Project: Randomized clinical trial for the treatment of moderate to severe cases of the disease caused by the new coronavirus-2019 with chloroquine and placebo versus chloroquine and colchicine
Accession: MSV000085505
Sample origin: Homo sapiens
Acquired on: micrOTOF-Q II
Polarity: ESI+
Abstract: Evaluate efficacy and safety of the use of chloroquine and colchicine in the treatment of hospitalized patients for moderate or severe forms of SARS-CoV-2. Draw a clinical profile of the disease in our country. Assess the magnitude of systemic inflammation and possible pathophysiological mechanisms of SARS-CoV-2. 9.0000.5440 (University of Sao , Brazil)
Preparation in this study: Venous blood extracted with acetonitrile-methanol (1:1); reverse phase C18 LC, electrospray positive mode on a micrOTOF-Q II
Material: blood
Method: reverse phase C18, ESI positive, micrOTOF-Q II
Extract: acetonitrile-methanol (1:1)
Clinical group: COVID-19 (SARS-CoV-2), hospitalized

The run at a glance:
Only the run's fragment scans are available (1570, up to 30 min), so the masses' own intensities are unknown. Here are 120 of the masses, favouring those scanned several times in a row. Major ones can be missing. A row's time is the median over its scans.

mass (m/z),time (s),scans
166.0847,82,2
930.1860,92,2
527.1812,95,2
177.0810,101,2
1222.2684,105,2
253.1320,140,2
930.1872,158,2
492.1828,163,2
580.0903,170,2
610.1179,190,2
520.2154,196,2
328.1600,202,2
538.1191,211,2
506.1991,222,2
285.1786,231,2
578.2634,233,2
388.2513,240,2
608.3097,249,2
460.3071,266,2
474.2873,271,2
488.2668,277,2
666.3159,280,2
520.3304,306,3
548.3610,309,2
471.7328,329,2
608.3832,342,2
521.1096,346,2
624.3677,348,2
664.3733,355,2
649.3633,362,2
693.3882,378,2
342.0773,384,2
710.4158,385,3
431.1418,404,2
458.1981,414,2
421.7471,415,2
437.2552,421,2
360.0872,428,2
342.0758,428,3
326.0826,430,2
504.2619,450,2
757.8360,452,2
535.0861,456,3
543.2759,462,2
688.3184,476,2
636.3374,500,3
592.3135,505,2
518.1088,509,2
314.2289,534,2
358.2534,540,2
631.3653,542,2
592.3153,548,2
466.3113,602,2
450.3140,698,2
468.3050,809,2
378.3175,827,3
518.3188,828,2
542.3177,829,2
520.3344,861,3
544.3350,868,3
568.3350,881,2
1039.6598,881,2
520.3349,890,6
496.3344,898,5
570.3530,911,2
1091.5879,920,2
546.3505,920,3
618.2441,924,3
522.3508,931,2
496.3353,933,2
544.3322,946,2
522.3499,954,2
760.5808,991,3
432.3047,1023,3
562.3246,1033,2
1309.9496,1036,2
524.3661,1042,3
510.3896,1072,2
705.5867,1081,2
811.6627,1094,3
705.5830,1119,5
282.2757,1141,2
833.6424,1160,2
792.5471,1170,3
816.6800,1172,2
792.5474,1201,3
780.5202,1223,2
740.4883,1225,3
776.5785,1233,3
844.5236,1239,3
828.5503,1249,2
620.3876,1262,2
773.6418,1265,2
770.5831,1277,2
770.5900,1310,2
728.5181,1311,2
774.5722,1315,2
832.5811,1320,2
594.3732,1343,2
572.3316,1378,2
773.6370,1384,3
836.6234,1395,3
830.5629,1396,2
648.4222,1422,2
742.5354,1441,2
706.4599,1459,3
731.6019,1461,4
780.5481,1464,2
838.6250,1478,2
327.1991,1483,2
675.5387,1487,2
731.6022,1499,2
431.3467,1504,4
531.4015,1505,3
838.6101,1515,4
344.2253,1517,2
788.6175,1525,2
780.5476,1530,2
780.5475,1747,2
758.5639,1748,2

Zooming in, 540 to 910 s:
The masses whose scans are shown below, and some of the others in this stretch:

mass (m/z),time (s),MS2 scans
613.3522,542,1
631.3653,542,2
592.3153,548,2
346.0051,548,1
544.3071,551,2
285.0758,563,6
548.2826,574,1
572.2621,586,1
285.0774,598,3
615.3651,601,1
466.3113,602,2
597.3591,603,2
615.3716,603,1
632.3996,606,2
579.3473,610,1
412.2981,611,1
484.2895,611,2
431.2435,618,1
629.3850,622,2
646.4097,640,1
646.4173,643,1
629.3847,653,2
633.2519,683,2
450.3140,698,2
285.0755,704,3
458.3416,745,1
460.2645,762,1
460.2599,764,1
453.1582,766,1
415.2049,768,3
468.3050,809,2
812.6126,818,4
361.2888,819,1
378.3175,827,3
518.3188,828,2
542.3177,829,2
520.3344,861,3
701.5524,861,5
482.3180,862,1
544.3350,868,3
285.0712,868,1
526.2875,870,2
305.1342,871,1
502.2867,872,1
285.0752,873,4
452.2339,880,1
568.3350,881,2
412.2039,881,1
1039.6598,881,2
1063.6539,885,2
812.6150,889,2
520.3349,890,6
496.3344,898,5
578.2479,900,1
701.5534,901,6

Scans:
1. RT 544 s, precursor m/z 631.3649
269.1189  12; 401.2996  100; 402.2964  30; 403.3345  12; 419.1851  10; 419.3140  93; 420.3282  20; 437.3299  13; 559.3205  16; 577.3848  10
Tentative composition C32H55O12+. (p = 0.57).
Peaks: 559.3205 C32H47O8+ | 419.3140 C26H43O4+ | 403.3345 C30H43+ | 401.2996 C26H41O3+ | 269.1189 C17H17O3+

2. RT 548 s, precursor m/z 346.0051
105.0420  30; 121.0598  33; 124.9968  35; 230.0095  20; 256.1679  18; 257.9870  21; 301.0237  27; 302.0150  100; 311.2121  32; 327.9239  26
Neutral losses: CO2 to 302.0150.

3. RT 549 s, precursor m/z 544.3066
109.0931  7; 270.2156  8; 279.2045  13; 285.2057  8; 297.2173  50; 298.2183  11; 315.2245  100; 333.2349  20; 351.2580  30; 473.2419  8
Tentative composition C27H46NO10+.

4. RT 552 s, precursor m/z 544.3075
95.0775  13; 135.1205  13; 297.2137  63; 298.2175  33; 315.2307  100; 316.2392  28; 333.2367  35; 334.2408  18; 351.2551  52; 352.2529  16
Tentative composition C27H46NO10+. (p = 0.57).
Peaks: 315.2307 C21H31O2+ | 298.2175 C20H28NO+

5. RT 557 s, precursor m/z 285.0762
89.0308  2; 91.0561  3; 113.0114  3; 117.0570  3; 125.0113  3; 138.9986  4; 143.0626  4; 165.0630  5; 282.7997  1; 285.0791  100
Tentative composition C16H14ClN2O+.

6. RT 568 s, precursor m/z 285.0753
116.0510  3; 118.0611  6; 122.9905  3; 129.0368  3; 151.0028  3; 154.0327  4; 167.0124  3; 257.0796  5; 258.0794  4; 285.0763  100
Neutral losses: CO to 257.0796.

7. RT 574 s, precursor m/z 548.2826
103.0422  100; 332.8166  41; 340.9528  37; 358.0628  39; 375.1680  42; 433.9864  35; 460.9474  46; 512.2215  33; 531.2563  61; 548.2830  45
Neutral losses: NH3 to 531.2563.

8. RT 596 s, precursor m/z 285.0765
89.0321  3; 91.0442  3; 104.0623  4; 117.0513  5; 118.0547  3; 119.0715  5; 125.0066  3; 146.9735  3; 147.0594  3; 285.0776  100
Tentative composition C16H14ClN2O+. A better scan would help confirm this.

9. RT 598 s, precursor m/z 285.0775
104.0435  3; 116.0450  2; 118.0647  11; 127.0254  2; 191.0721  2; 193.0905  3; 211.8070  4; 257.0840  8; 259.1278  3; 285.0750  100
Likely formula C16H13ClN2O ([M+H]+, ion C16H14ClN2O+).

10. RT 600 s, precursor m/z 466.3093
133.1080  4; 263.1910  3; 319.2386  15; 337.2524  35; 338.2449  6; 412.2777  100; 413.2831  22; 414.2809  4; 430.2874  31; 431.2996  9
The ion is C26H44NO6+. (p = 1.00). Likely class: Steroids and steroid derivatives.
Peaks: 338.2449 C23H32NO+ | 337.2524 C24H33O+ | 319.2386 C24H31+

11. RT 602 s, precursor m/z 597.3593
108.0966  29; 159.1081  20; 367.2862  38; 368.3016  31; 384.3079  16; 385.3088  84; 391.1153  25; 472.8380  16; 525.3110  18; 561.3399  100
Tentative composition C32H53O10+. A better scan would help confirm this. Much of the strong signal is not assigned to this ion.

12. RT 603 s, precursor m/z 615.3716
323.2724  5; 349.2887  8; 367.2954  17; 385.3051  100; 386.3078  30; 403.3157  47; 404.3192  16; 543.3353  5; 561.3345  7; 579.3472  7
Likely formula C32H54O11 ([M+H]+, ion C32H55O11+). (p = 0.90). Likely class: Steroids and steroid derivatives.
Peaks: 579.3472 C32H51O9+ | 561.3345 C32H49O8+ | 543.3353 C32H47O7+ | 403.3157 C26H43O3+ | 385.3051 C26H41O2+ | 323.2724 C24H35+

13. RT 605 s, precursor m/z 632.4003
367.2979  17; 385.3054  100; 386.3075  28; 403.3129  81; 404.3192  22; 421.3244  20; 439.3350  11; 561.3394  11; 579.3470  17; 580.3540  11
Comes out with scan 12, and the two masses fit one molecule, C32H54O11, as [M+H]+ there and [M+NH4]+ here. That would make the ion C32H58NO11+.

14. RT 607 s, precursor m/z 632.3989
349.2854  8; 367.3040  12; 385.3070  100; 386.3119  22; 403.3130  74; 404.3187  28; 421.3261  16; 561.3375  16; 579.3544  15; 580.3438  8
Appears at about the same time as scan 12, and together they fit one molecule, C32H54O11, as [M+H]+ there and [M+NH4]+ here. That would make the ion C32H58NO11+.

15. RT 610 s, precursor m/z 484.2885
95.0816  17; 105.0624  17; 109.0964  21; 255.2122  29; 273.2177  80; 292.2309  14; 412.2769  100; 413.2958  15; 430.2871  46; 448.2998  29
Likely formula C25H38O8 ([M+NH4]+, ion C25H42NO8+). (p = 0.70).
Peaks: 273.2177 C19H29O+ | 255.2122 C19H27+

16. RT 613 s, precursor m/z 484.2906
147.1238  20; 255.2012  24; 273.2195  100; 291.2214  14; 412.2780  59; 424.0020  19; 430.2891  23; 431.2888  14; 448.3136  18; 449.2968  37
Tentative composition C25H42NO8+.

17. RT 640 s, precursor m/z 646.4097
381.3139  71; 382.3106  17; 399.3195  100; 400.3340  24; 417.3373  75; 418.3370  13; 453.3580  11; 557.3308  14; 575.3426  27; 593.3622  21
Likely formula C33H56O11 ([M+NH4]+, ion C33H60NO11+).

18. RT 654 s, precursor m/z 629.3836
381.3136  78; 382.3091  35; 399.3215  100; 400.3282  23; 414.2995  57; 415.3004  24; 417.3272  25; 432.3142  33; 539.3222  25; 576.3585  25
Tentative composition C33H57O11+. The call may need more than this one scan. (p = 0.56).
Peaks: 539.3222 C29H47O9+ | 399.3215 C27H43O2+

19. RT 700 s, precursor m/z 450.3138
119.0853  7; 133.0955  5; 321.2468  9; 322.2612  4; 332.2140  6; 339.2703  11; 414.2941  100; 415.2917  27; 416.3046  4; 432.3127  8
Neutral losses: 2 H2O to 414.2941. By mass alone: 119.0853 C9H11+.

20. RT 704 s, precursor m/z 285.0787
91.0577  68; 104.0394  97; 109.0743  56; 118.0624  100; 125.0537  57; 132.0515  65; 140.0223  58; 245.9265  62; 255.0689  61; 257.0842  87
Neutral losses: CO to 257.0842, CH2O to 255.0689.

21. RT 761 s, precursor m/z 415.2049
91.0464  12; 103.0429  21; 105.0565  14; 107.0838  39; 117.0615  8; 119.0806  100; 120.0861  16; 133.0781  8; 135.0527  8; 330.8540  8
Tentative composition C22H32NaO6+. Much of the strong signal is not assigned to this ion.

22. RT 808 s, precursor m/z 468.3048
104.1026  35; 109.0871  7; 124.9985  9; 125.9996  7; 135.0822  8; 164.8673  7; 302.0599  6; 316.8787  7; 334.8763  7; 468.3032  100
Tentative composition C22H47NO7P+.

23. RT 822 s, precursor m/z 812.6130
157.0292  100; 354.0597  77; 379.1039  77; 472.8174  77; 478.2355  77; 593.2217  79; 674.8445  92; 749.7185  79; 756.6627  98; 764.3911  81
Likely the lipid PC 38:3 (C46H86NO8P, [M+H]+). Much of the strong signal is not assigned to this ion.

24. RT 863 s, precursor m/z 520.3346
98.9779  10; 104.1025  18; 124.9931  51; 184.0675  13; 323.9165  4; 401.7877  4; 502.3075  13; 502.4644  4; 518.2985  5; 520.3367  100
Tentative composition C26H51NO7P+. A better scan would help confirm this.

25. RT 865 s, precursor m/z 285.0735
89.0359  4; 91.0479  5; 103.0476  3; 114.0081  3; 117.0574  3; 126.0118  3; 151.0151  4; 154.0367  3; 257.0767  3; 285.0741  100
Neutral losses: CO to 257.0767.

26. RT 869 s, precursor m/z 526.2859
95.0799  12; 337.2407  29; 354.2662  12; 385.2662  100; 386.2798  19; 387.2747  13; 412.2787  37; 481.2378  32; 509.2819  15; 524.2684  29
A weak lead: LPE 22:6, C27H44NO7P, [M+H]+. A better scan would help confirm this. (p = 0.67).
Peaks: 481.2378 C25H38O7P+ | 386.2798 C21H41NO3P+

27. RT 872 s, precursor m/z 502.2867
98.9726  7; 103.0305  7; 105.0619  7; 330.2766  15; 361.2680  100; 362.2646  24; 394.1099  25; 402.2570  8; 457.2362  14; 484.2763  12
Neutral losses: H2O to 484.2763, C2H8NO4P to 361.2680.

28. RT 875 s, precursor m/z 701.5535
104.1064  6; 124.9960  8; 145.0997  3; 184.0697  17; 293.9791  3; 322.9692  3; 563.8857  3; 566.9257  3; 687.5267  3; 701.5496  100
Tentative composition C39H78N2O6P+.

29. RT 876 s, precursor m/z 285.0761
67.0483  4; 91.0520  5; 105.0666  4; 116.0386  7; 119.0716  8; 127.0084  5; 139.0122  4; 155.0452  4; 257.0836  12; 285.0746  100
By mass alone: 139.0122 C5H3N2O3+.

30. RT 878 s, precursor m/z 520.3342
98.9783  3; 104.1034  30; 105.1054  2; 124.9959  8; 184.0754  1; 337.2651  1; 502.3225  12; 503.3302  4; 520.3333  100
The ion is C26H51NO7P+.

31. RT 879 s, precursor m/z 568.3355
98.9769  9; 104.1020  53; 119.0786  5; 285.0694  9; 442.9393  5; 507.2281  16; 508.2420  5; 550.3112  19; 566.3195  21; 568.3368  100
Tentative composition C30H51NO7P+. A better scan would help confirm this.

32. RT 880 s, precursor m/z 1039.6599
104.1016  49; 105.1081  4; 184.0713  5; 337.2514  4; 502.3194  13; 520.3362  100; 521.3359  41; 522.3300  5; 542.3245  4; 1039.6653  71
Tentative composition C52H101N2O14P2+. Another ion of the same compound would help confirm this. Much of the strong signal is not assigned to this ion.

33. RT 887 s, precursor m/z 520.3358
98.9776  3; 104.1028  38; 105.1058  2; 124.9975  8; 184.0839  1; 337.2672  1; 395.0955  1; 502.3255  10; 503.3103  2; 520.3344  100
The ion is C26H51NO7P+.

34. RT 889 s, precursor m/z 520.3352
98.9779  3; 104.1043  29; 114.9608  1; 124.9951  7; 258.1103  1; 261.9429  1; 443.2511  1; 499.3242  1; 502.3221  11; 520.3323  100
The ion is C26H51NO7P+.

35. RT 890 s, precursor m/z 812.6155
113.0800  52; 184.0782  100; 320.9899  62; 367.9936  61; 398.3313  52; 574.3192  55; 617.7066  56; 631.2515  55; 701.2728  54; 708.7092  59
Tentative composition C46H87NO8P+. Much of the strong signal is not assigned to this ion.

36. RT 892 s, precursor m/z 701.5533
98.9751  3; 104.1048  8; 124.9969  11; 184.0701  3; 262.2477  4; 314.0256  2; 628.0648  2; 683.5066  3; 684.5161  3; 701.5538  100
Tentative composition C39H78N2O6P+.

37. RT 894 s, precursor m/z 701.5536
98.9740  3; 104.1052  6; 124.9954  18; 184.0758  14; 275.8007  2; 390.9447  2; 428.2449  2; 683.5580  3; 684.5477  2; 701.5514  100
Tentative composition C39H78N2O6P+. (p = 0.74).
Peaks: 701.5514 C39H78N2O6P+ precursor | 184.0758 C12H10NO+ | 104.1052 C5H14NO+

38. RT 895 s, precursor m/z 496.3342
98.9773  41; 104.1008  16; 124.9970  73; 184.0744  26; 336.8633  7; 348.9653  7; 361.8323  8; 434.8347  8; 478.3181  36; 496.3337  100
Tentative composition C24H51NO7P+. A better scan would help confirm this.

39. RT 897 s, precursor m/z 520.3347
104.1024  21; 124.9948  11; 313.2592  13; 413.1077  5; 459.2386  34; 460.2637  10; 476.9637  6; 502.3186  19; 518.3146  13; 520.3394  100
The ion is C26H51NO7P+. A better scan would help confirm this.

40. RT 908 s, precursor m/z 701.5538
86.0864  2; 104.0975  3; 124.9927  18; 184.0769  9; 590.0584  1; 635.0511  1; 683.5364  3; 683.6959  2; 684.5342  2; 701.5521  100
Tentative composition C39H78N2O6P+.

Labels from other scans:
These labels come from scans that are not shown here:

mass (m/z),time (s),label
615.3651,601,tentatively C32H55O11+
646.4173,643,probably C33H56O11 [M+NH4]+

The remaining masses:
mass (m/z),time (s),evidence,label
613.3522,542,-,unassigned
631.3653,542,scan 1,tentatively C32H55O12+
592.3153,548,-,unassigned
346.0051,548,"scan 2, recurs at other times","unassigned (perhaps background, or a peak's tail)"
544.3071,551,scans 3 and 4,tentatively C27H46NO10+
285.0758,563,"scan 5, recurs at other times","tentatively C16H14ClN2O+ (perhaps background, or a peak's tail)"
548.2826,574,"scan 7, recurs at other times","unassigned (perhaps background, or a peak's tail)"
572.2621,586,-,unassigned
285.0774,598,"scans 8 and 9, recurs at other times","probably C16H13ClN2O [M+H]+ (perhaps background, or a peak's tail)"
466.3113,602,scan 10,C26H44NO6+
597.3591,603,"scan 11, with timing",probably [M+H-H2O]+ of the molecule that gives 615.3716 (C32H54O11)
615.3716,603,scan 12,probably C32H54O11 [M+H]+
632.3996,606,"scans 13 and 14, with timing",probably [M+NH4]+ of the molecule that gives 615.3716 (C32H54O11)
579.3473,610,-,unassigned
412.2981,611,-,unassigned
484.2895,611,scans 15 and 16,probably C25H38O8 [M+NH4]+
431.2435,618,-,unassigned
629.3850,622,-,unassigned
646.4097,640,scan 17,probably C33H56O11 [M+NH4]+
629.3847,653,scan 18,tentatively C33H57O11+
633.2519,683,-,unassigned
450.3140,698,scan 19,unassigned
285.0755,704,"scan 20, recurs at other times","unassigned (perhaps background, or a peak's tail)"
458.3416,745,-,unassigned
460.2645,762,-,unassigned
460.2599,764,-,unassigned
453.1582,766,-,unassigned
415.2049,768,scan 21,tentatively C22H32NaO6+ (the spectrum may be mixed)
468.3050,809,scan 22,tentatively C22H47NO7P+
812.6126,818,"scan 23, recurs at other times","likely PC 38:3, C46H86NO8P [M+H]+ (the spectrum may be mixed) (perhaps background, or a peak's tail)"
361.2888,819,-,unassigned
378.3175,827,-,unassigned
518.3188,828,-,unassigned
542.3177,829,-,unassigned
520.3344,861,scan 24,tentatively C26H51NO7P+
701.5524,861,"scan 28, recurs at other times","tentatively C39H78N2O6P+ (perhaps background, or a peak's tail)"
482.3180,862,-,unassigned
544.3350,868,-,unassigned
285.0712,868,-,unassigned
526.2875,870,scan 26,"tentatively LPE 22:6, C27H44NO7P [M+H]+"
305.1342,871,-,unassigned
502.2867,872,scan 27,unassigned
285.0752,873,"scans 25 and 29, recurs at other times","unassigned (perhaps background, or a peak's tail)"
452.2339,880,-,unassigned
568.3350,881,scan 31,tentatively C30H51NO7P+
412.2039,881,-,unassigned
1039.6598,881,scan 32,tentatively C52H101N2O14P2+ (the spectrum may be mixed)
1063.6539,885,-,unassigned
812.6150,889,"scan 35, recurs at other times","tentatively C46H87NO8P+ (the spectrum may be mixed) (perhaps background, or a peak's tail)"
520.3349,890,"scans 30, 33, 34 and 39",probably C26H51NO7P+
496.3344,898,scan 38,tentatively C24H51NO7P+
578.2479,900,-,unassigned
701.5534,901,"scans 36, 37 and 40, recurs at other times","tentatively C39H78N2O6P+ (perhaps background, or a peak's tail)"

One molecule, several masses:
- At 603 s, 3 masses probably come from one molecule, C32H54O11: 615.3716 [M+H]+, 632.3996 [M+NH4]+ and 597.3591 [M+H-H2O]+.